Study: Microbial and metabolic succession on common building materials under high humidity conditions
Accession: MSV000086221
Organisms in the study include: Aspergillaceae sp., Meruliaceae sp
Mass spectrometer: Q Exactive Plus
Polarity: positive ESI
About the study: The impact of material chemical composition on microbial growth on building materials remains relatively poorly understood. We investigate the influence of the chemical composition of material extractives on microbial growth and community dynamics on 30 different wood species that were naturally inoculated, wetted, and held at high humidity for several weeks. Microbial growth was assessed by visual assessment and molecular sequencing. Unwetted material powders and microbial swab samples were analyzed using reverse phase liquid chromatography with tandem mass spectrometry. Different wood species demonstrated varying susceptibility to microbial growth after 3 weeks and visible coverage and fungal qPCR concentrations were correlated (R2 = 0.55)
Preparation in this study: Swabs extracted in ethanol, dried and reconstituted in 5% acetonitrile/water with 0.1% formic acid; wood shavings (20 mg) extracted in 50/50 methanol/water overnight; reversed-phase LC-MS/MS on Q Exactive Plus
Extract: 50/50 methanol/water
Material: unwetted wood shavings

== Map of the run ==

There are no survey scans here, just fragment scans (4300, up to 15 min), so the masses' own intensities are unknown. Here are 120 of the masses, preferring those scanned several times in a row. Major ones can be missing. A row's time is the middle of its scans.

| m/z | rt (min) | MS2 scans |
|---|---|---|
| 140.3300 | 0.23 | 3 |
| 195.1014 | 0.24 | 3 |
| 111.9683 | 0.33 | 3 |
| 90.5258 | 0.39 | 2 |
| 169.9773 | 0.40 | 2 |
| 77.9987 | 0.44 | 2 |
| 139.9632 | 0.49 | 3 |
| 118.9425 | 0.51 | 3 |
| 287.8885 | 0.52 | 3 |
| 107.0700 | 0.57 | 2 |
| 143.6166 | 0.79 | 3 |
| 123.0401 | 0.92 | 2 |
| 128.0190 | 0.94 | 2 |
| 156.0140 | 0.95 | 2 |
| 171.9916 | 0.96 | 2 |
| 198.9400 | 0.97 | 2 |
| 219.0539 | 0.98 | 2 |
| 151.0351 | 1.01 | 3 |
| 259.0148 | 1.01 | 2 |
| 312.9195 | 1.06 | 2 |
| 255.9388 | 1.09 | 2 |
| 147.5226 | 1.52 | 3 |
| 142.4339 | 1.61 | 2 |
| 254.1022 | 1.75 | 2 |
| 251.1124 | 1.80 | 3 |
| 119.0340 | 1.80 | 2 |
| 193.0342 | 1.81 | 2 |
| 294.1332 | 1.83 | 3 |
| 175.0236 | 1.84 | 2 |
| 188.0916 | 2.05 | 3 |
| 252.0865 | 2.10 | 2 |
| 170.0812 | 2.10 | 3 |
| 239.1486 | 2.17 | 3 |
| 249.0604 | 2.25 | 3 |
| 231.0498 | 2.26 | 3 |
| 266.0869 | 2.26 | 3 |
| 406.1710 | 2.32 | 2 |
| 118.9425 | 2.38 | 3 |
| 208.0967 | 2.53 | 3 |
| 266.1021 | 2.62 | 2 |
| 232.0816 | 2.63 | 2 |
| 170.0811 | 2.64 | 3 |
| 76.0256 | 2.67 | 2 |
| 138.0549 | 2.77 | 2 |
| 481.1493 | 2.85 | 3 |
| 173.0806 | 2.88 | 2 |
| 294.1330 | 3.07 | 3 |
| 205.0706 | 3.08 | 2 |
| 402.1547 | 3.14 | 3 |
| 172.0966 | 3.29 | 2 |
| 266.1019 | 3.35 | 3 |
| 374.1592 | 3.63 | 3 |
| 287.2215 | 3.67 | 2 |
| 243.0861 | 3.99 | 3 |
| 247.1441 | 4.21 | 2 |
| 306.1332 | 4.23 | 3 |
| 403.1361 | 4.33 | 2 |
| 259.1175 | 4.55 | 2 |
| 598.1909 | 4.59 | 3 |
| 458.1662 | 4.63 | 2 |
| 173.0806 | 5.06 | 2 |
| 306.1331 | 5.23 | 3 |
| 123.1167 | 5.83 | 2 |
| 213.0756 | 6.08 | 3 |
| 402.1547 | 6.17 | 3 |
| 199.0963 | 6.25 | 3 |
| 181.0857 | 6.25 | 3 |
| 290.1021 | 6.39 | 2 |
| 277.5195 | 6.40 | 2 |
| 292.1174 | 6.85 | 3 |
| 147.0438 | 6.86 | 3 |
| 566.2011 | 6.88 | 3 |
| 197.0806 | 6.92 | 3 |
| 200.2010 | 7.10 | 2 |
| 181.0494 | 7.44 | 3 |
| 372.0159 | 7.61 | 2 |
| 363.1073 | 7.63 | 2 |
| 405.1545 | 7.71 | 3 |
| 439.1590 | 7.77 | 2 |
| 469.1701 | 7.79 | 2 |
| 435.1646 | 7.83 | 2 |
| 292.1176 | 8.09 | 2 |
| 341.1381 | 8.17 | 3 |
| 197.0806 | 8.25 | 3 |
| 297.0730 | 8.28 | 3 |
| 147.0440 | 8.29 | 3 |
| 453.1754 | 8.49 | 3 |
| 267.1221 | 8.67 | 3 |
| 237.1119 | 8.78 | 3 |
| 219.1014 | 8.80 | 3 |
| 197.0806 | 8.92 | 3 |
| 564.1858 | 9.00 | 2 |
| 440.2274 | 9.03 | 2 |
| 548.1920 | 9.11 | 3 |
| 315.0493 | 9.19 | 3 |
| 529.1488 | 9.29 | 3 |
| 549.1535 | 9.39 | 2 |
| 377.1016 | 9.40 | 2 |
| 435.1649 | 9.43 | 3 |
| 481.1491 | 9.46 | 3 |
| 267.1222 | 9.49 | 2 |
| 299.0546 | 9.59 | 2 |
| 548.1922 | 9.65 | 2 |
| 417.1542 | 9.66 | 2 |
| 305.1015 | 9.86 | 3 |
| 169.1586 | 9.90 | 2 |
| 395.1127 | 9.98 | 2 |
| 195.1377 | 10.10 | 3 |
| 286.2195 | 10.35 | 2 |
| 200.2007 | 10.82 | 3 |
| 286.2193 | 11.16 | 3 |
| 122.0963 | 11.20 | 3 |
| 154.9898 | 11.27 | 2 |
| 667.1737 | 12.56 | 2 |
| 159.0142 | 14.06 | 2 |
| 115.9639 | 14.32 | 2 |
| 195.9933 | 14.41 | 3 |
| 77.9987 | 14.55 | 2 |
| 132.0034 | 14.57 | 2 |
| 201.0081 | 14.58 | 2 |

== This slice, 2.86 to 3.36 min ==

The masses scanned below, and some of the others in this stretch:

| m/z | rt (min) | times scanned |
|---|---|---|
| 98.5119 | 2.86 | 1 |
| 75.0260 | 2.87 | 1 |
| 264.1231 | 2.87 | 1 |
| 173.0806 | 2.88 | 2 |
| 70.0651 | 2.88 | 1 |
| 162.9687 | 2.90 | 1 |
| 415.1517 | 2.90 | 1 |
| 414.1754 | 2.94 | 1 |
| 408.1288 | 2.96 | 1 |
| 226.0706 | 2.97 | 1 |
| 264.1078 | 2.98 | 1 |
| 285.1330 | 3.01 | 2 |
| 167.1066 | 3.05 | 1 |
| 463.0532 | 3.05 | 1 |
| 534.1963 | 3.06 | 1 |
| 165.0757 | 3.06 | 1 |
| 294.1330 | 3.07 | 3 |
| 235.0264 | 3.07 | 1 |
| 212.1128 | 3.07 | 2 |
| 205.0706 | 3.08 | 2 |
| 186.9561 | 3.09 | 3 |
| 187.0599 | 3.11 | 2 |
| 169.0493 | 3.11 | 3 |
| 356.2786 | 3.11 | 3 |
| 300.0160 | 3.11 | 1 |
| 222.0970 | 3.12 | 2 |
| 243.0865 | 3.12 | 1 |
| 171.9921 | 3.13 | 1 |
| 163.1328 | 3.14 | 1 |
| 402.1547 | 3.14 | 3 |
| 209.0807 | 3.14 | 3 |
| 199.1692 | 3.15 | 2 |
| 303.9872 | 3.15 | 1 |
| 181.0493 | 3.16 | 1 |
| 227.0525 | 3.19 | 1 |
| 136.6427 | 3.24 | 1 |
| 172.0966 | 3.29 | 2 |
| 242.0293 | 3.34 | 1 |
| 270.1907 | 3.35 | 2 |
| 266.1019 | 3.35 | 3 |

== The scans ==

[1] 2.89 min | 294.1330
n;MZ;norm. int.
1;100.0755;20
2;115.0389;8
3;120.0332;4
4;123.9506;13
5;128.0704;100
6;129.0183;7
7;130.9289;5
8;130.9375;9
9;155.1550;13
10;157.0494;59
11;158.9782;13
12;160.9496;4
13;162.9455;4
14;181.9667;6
Low-mass fragments fit 157.0494 C7H9O4+, 129.0183 C5H5O4+, 128.0704 C6H10NO2+, 115.0389 C5H7O3+, 100.0755 C5H10NO+. Tentative formulas, best first: C15H20NO5+ 0.34.

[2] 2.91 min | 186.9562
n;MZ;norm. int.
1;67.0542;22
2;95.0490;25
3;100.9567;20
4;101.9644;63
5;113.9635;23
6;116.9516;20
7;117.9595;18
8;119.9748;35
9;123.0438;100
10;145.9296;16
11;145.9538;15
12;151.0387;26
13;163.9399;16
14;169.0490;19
Reads as inorganic or metal-containing ion. This scan alone may not settle the call.

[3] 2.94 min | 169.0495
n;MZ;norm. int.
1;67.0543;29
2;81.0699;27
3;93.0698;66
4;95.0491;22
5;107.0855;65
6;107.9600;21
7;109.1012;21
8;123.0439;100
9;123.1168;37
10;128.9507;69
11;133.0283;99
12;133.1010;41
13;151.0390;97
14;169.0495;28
C8H9O4+; most likely C8H8O4 as [M+H]+. No structure assigned.
Peaks: 67.0543 = C5H7+ | 81.0699 = C6H9+ (loss of C2O4) | 95.0491 = C6H7O+ (loss of C2H2O3) | 123.0439 = C7H7O2+ (loss of CH2O2) | 133.0283 = C8H5O2+ (loss of 2 H2O) | 151.0390 = C8H7O3+ (loss of H2O) | 169.0495 = precursor

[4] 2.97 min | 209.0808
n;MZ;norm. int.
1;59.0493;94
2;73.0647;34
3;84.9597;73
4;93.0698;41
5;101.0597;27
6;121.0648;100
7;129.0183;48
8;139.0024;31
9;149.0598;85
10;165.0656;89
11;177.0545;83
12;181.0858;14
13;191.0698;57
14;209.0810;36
Ion formula C11H13O4+; adduct and structure open.
Chance of each structure for C11H12O4 [M+H]+: Sinapaldehyde, COc1cc(C=CC=O)cc(OC)c1O: 19% | Methyl ferulate, COC(=O)C=Cc1ccc(O)c(OC)c1: 6% | something else: 75%
Peaks: 59.0493 = C3H7O+ | 73.0647 = C4H9O+ | 93.0698 = C7H9+ | 101.0597 = C5H9O2+ | 121.0648 = C8H9O+ (loss of C3H4O3) | 129.0183 = C5H5O4+ (loss of C6H8) | 149.0598 = C9H9O2+ (loss of C2H4O2) | 177.0545 = C10H9O3+ (loss of CH4O) | 181.0858 = C10H13O3+ (loss of CO) | 191.0698 = C11H11O3+ (loss of H2O) | 209.0810 = precursor

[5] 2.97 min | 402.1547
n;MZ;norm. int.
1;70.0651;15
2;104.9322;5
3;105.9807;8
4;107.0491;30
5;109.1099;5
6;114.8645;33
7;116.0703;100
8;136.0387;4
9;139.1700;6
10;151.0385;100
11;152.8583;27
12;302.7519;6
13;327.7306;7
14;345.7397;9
Low-mass fragments fit 116.0703 C5H10NO2+, 107.0491 C7H7O+, 70.0651 C4H8N+.

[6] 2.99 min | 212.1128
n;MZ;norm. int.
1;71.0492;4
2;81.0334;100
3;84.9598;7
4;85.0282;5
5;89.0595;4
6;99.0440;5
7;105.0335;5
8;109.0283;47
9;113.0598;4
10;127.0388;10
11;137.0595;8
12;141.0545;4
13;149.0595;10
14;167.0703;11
[M+NH4]+ of C7H14O6; probably Quebrachitol, COC1C(O)C(O)C(O)C(O)C1O or a near isomer.
Chance of each structure for C7H14O6 [M+NH4]+: Quebrachitol, COC1C(O)C(O)C(O)C(O)C1O: 36% | 5-(hydroperoxymethyl)cyclohexane-1,2,3,5-tetrol, OOCC1(O)CC(O)C(O)C(O)C1: 6% | something else: 58%
Peaks: 71.0492 = C4H7O+ | 81.0334 = C5H5O+ | 85.0282 = C4H5O2+ | 99.0440 = C5H7O2+ | 105.0335 = C7H5O+ | 109.0283 = C6H5O2+ | 127.0388 = C6H7O3+

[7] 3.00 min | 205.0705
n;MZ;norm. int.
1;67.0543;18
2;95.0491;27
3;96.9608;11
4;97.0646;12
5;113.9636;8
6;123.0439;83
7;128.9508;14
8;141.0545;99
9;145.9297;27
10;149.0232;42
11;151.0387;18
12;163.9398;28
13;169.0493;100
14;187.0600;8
Ion formula C8H13O6+; adduct and structure open.
Peaks: 67.0543 = C5H7+ | 95.0491 = C6H7O+ | 97.0646 = C6H9O+ | 123.0439 = C7H7O2+ | 141.0545 = C7H9O3+ (loss of CH2O2 + H2O) | 151.0387 = C8H7O3+ (loss of 3 H2O) | 169.0493 = C8H9O4+ (loss of 2 H2O) | 187.0600 = C8H11O5+ (loss of H2O)

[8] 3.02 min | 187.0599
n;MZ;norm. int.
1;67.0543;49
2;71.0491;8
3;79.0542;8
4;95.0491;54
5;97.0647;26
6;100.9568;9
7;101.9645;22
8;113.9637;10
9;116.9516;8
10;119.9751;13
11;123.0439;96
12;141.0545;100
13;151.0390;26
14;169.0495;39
C8H11O5+; most likely C8H10O5 as [M+H]+. No structure assigned.
Peaks: 67.0543 = C5H7+ | 71.0491 = C4H7O+ | 79.0542 = C6H7+ | 95.0491 = C6H7O+ (loss of C2H4O4) | 97.0647 = C6H9O+ (loss of C2H2O4) | 123.0439 = C7H7O2+ (loss of CH2O2 + H2O) | 141.0545 = C7H9O3+ (loss of CH2O2) | 151.0390 = C8H7O3+ (loss of 2 H2O) | 169.0495 = C8H9O4+ (loss of H2O)

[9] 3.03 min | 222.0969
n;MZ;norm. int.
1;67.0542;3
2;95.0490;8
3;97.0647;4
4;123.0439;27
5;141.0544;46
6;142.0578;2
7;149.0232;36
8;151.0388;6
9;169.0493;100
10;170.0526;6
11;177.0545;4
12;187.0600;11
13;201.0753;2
C8H16NO6+; most likely C8H12O6 as [M+NH4]+. No structure assigned.
Peaks: 95.0490 = C6H7O+ | 123.0439 = C7H7O2+ | 141.0544 = C7H9O3+ | 151.0388 = C8H7O3+ | 169.0493 = C8H9O4+ (loss of 2 H2O + NH3) | 187.0600 = C8H11O5+ (loss of H2O + NH3)

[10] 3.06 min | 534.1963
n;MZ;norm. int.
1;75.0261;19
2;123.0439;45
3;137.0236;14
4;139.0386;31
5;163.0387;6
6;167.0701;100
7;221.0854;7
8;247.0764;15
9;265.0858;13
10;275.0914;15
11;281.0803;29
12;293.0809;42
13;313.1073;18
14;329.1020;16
Tentative composition C26H32NO11+.
Peaks: 123.0439 = C7H7O2+ | 137.0236 = C7H5O3+ | 139.0386 = C7H7O3+ | 163.0387 = C9H7O3+ | 167.0701 = C9H11O3+ | 265.0858 = C17H13O3+ | 275.0914 = C15H15O5+ | 281.0803 = C17H13O4+ | 293.0809 = C18H13O4+ | 313.1073 = C18H17O5+ | 329.1020 = C18H17O6+

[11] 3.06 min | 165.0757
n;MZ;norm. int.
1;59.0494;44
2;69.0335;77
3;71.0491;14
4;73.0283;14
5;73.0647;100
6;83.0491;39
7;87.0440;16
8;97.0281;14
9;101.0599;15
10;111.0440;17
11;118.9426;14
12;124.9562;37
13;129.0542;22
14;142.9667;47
C6H13O5+; most likely C6H12O5 as [M+H]+. No structure assigned.
Chance of each structure for C6H12O5 [M+H]+: 2-o-methylxylose, COC(C=O)C(O)C(O)CO: 4% | 3,3,4-trihydroxy-2-methoxypentanal, COC(C=O)C(O)(O)C(C)O: 3% | 3-O-Methyl-xylose, COC(C(O)C=O)C(O)CO: 3% | COC(C(=O)O)C(O)C(C)O (in silico): 3% | something else: 87%
Peaks: 59.0494 = C3H7O+ | 69.0335 = C4H5O+ | 71.0491 = C4H7O+ (loss of C2H6O4) | 73.0283 = C3H5O2+ (loss of C3H8O3) | 73.0647 = C4H9O+ (loss of C2H4O4) | 83.0491 = C5H7O+ | 87.0440 = C4H7O2+ (loss of C2H6O3) | 97.0281 = C5H5O2+ | 101.0599 = C5H9O2+ (loss of CH2O2 + H2O) | 111.0440 = C6H7O2+ (loss of 3 H2O) | 129.0542 = C6H9O3+ (loss of 2 H2O)

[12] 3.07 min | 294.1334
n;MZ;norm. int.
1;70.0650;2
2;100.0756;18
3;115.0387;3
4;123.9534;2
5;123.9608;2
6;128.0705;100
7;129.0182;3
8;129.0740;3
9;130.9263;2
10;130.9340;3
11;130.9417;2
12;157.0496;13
C15H20NO5+; most likely C15H19NO5 as [M+H]+. No structure assigned.
Peaks: 100.0756 = C5H10NO+ | 128.0705 = C6H10NO2+ | 157.0496 = C7H9O4+

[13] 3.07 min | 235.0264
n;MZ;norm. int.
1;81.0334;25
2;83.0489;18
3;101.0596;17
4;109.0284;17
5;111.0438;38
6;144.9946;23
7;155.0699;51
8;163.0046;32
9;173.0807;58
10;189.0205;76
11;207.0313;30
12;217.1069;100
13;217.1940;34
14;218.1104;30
Losses from the precursor: CO to 207.0313, CH2O2 to 189.0205, SO3 to 155.0699. Low-mass fragments fit 155.0699 C8H11O3+, 111.0438 C6H7O2+, 109.0284 C6H5O2+, 101.0596 C5H9O2+, 83.0489 C5H7O+, 81.0334 C5H5O+.

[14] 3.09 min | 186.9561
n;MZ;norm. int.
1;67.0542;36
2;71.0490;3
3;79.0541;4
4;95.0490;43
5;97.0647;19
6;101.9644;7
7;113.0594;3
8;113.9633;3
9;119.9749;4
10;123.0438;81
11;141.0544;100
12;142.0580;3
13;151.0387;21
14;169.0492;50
Reads as inorganic or metal-containing ion. This scan alone may not settle the call.

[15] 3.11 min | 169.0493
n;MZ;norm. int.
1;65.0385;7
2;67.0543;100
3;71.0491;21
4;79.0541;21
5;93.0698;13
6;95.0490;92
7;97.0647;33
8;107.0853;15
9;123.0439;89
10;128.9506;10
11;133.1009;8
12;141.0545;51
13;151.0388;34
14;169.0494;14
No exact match. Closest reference: Cantharidin, CC12C(=O)OC(=O)C1(C)C1CCC2O1 ([M+H]+ 197.0808), shifted by -28.0313 (-C2H4). Formula C8H8O4, [M+H]+. The formula is firmer than the structure.
Peaks: 65.0385 = C5H5+ | 67.0543 = C5H7+ | 71.0491 = C4H7O+ (loss of C4H2O3) | 79.0541 = C6H7+ (loss of C2H2O4) | 95.0490 = C6H7O+ (loss of C2H2O3) | 97.0647 = C6H9O+ (loss of C2O3) | 123.0439 = C7H7O2+ (loss of CH2O2) | 141.0545 = C7H9O3+ (loss of CO) | 151.0388 = C8H7O3+ (loss of H2O) | 169.0494 = precursor

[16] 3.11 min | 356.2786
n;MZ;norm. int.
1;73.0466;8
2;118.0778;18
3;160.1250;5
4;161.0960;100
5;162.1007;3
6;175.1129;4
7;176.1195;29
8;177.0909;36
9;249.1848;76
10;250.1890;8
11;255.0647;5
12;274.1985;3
Tentatively 1,4-bis(2-tert-butylperoxypropan-2-yl)benzene, CC(C)(C)OOC(C)(C)c1ccc(C(C)(C)OOC(C)(C)C)cc1 (C20H34O4, [M+NH4]+).
Chance of each structure for C20H34O4 [M+NH4]+: 1,4-bis(2-tert-butylperoxypropan-2-yl)benzene, CC(C)(C)OOC(C)(C)c1ccc(C(C)(C)OOC(C)(C)C)cc1: 57% | something else: 43%
Peaks: 118.0778 = C9H10+• | 161.0960 = C11H13O+ | 176.1195 = C12H16O+• | 177.0909 = C11H13O2+

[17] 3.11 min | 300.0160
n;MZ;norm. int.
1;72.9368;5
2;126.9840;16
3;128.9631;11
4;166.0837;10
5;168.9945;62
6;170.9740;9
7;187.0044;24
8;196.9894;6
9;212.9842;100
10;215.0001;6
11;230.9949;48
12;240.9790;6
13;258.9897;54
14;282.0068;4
Tentative formulas, best first: C11H10NO7S+ 0.12.

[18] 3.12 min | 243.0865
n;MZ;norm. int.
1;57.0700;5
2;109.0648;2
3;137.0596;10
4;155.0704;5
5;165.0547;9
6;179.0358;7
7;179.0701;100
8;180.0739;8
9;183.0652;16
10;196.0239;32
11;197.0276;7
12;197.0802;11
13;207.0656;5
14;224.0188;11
C11H15O6+; most likely C11H14O6 as [M+H]+. No structure assigned.
Peaks: 57.0700 = C4H9+ | 137.0596 = C8H9O2+ | 155.0704 = C8H11O3+ (loss of C3H4O3) | 165.0547 = C9H9O3+ (loss of C2H6O3) | 179.0701 = C10H11O3+ (loss of CH2O2 + H2O) | 183.0652 = C9H11O4+ (loss of C2H4O2) | 197.0802 = C10H13O4+ (loss of CH2O2) | 207.0656 = C11H11O4+ (loss of 2 H2O)

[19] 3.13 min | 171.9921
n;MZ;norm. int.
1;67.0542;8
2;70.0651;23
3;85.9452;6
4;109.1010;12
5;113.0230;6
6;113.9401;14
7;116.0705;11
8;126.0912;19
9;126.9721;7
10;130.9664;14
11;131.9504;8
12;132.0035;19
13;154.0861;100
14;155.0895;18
Reads as inorganic or metal-containing ion. This scan alone may not settle the call.

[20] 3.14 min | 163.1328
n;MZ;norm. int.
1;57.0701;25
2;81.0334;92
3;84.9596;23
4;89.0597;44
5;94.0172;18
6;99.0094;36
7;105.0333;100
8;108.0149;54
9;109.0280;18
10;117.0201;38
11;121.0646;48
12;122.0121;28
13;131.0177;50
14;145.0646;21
C8H19O3+; most likely C8H18O3 as [M+H]+. No structure assigned. Some main peaks are unassigned, so the spectrum may be mixed.

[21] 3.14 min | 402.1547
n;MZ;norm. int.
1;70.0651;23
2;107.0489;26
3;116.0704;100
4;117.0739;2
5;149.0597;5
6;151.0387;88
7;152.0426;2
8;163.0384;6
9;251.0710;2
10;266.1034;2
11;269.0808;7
Level 4: C21H24NO7+.
Peaks: 70.0651 = C4H8N+ | 107.0489 = C7H7O+ | 116.0704 = C5H10NO2+ | 149.0597 = C9H9O2+ | 151.0387 = C8H7O3+ | 163.0384 = C9H7O3+ | 269.0808 = C16H13O4+

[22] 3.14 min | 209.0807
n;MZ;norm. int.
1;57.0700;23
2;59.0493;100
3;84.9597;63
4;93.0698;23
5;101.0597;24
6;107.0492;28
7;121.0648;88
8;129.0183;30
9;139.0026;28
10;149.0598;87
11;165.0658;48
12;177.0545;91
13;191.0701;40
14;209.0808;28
Ion formula C11H13O4+; adduct and structure open.
Peaks: 57.0700 = C4H9+ | 59.0493 = C3H7O+ | 93.0698 = C7H9+ | 101.0597 = C5H9O2+ | 107.0492 = C7H7O+ | 121.0648 = C8H9O+ (loss of C3H4O3) | 129.0183 = C5H5O4+ (loss of C6H8) | 149.0598 = C9H9O2+ (loss of C2H4O2) | 177.0545 = C10H9O3+ (loss of CH4O) | 191.0701 = C11H11O3+ (loss of H2O) | 209.0808 = precursor

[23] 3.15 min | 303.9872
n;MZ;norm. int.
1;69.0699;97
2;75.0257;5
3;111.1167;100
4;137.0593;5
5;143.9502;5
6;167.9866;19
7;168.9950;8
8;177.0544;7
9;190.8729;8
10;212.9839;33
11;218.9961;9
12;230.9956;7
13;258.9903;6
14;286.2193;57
Low-mass fragments fit 69.0699 C5H9+.

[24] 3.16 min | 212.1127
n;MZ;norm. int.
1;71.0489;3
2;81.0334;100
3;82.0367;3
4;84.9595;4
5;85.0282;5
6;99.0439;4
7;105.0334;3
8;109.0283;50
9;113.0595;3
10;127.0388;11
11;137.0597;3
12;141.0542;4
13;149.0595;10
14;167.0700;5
Tentatively Quebrachitol, COC1C(O)C(O)C(O)C(O)C1O or a related isomer (C7H14O6, [M+NH4]+). Likely class: Organooxygen compounds.
Chance of each structure for C7H14O6 [M+NH4]+: Quebrachitol, COC1C(O)C(O)C(O)C(O)C1O: 39% | something else: 61%
Peaks: 81.0334 = C5H5O+ | 85.0282 = C4H5O2+ | 99.0439 = C5H7O2+ | 109.0283 = C6H5O2+ | 127.0388 = C6H7O3+

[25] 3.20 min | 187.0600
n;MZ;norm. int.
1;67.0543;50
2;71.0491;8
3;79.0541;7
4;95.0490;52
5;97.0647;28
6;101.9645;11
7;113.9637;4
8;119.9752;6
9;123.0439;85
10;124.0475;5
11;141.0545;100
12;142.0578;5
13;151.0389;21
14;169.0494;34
Elutes with scan 9, and together they fit one molecule, C8H12O6, as [M+NH4]+ there and [M+H-H2O]+ here. That would make the ion C8H11O5+.
Peaks: 67.0543 = C5H7+ | 71.0491 = C4H7O+ | 79.0541 = C6H7+ | 95.0490 = C6H7O+ (loss of C2H4O4) | 97.0647 = C6H9O+ (loss of C2H2O4) | 123.0439 = C7H7O2+ (loss of CH2O2 + H2O) | 141.0545 = C7H9O3+ (loss of CH2O2) | 151.0389 = C8H7O3+ (loss of 2 H2O) | 169.0494 = C8H9O4+ (loss of H2O)

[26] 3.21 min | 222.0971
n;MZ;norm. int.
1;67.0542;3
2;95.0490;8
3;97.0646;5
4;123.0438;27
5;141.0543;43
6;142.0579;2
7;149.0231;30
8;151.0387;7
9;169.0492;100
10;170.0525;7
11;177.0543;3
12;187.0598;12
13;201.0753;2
C8H16NO6+; most likely C8H12O6 as [M+NH4]+. No structure assigned.
Peaks: 95.0490 = C6H7O+ | 97.0646 = C6H9O+ | 123.0438 = C7H7O2+ | 141.0543 = C7H9O3+ | 151.0387 = C8H7O3+ | 169.0492 = C8H9O4+ (loss of 2 H2O + NH3) | 187.0598 = C8H11O5+ (loss of H2O + NH3)

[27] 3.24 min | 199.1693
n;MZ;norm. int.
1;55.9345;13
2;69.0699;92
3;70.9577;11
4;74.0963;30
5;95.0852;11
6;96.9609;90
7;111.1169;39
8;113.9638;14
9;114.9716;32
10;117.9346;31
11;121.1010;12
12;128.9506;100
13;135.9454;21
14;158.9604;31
C12H23O2+; most likely C12H22O2 as [M+H]+. No structure assigned. Some main peaks are unassigned, so the spectrum may be mixed.

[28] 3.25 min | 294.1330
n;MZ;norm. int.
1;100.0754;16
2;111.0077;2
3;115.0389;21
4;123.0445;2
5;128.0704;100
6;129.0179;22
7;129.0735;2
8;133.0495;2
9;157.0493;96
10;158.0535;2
Ion formula C15H20NO5+; adduct and structure open.
Peaks: 100.0754 = C5H10NO+ | 115.0389 = C5H7O3+ | 128.0704 = C6H10NO2+ | 129.0179 = C5H5O4+ | 157.0493 = C7H9O4+

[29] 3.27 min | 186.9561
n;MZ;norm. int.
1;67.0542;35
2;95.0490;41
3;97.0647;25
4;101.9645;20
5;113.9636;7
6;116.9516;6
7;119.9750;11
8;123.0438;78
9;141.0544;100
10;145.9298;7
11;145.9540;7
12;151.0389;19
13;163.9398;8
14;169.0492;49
Reads as inorganic or metal-containing ion. This scan alone may not settle the call.

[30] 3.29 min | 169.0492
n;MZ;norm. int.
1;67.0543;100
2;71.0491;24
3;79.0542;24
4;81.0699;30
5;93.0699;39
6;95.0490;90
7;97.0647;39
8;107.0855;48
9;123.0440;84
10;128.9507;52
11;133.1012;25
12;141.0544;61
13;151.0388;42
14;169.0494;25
Ion formula C8H9O4+; adduct and structure open.
Peaks: 67.0543 = C5H7+ | 71.0491 = C4H7O+ (loss of C4H2O3) | 79.0542 = C6H7+ (loss of C2H2O4) | 81.0699 = C6H9+ (loss of C2O4) | 95.0490 = C6H7O+ (loss of C2H2O3) | 97.0647 = C6H9O+ (loss of C2O3) | 123.0440 = C7H7O2+ (loss of CH2O2) | 141.0544 = C7H9O3+ (loss of CO) | 151.0388 = C8H7O3+ (loss of H2O) | 169.0494 = precursor

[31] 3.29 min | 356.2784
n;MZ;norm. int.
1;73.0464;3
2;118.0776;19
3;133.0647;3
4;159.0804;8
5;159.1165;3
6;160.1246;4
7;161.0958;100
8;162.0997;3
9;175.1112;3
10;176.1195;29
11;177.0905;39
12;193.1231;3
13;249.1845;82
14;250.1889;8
Tentatively 1,4-bis(2-tert-butylperoxypropan-2-yl)benzene, CC(C)(C)OOC(C)(C)c1ccc(C(C)(C)OOC(C)(C)C)cc1 (C20H34O4, [M+NH4]+).
Chance of each structure for C20H34O4 [M+NH4]+: 1,4-bis(2-tert-butylperoxypropan-2-yl)benzene, CC(C)(C)OOC(C)(C)c1ccc(C(C)(C)OOC(C)(C)C)cc1: 57% | something else: 43%
Peaks: 118.0776 = C9H10+• | 159.0804 = C11H11O+ | 161.0958 = C11H13O+ | 176.1195 = C12H16O+• | 177.0905 = C11H13O2+

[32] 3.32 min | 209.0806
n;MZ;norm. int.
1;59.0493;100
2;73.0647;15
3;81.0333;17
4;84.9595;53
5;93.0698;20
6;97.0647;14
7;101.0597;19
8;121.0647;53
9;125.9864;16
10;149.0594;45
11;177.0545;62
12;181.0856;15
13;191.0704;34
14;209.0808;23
Ion formula C11H13O4+; adduct and structure open.
Peaks: 59.0493 = C3H7O+ | 73.0647 = C4H9O+ | 81.0333 = C5H5O+ | 93.0698 = C7H9+ | 97.0647 = C6H9O+ | 101.0597 = C5H9O2+ | 121.0647 = C8H9O+ (loss of C3H4O3) | 149.0594 = C9H9O2+ (loss of C2H4O2) | 177.0545 = C10H9O3+ (loss of CH4O) | 181.0856 = C10H13O3+ (loss of CO) | 191.0704 = C11H11O3+ (loss of H2O) | 209.0808 = precursor

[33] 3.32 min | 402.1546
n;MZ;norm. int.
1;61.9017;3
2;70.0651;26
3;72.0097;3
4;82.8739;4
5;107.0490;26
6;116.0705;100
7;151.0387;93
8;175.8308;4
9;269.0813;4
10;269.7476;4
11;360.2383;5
Formula only (level 4): ion C21H24NO7+; adduct uncertain.
Peaks: 70.0651 = C4H8N+ | 107.0490 = C7H7O+ | 116.0705 = C5H10NO2+ | 151.0387 = C8H7O3+ | 269.0813 = C16H13O4+

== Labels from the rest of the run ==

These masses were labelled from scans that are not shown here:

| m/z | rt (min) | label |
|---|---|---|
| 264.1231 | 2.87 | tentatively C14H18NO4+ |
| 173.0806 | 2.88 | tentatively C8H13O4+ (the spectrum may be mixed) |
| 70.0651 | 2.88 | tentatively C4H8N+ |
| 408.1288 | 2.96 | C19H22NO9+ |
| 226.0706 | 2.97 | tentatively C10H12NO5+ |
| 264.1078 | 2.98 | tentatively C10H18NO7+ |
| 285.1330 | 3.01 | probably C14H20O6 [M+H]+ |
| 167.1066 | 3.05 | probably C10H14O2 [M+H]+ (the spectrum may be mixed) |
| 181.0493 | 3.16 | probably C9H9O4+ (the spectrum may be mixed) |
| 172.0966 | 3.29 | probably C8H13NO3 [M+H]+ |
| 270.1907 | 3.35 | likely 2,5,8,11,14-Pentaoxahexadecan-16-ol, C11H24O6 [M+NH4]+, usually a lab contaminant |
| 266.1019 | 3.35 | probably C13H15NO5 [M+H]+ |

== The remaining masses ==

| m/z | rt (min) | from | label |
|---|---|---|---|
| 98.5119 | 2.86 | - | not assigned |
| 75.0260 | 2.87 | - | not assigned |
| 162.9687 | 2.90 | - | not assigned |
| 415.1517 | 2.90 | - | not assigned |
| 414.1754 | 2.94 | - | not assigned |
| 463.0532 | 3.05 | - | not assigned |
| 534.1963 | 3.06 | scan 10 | tentatively C26H32NO11+ |
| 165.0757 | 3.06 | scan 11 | probably C6H12O5 [M+H]+ |
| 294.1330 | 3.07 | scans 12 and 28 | probably C15H19NO5 [M+H]+ |
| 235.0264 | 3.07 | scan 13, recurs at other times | not assigned (perhaps background, or a peak's tail) |
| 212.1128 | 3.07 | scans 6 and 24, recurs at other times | likely Quebrachitol or an isomer, C7H14O6 [M+NH4]+ (perhaps background, or a peak's tail) |
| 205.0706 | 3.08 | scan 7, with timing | probably [M+H]+ of the molecule that gives 222.0970 (C8H12O6) |
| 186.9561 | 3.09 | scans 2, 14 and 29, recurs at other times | probably an inorganic or metal-containing ion (perhaps background, or a peak's tail) |
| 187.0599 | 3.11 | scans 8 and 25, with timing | probably [M+H-H2O]+ of the molecule that gives 222.0970 (C8H12O6) |
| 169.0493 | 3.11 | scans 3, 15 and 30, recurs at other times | probably C8H8O4 [M+H]+ (perhaps background, or a peak's tail) |
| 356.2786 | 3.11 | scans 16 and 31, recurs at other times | tentatively 1,4-bis(2-tert-butylperoxypropan-2-yl)benzene, C20H34O4 [M+NH4]+, usually a lab contaminant (perhaps background, or a peak's tail) |
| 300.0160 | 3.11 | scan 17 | not assigned |
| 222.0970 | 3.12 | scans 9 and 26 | probably C8H12O6 [M+NH4]+ |
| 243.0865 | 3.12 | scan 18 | probably C11H14O6 [M+H]+ |
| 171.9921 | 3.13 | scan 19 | probably an inorganic or metal-containing ion |
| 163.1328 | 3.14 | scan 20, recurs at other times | probably C8H18O3 [M+H]+ (the spectrum may be mixed) (perhaps background, or a peak's tail) |
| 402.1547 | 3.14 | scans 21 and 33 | C21H24NO7+ |
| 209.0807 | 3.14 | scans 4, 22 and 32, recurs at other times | C11H13O4+ (perhaps background, or a peak's tail) |
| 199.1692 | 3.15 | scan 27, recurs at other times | probably C12H22O2 [M+H]+ (the spectrum may be mixed) (perhaps background, or a peak's tail) |
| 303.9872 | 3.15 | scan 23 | not assigned |
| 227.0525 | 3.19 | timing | probably [M+Na]+ of the molecule that gives 222.0970 (C8H12O6) |
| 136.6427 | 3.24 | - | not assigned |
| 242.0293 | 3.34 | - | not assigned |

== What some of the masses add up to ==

- At 3.12 min, 4 masses probably come from one molecule, C8H12O6: 222.0970 [M+NH4]+, 205.0706 [M+H]+, 227.0525 [M+Na]+ and 187.0599 [M+H-H2O]+.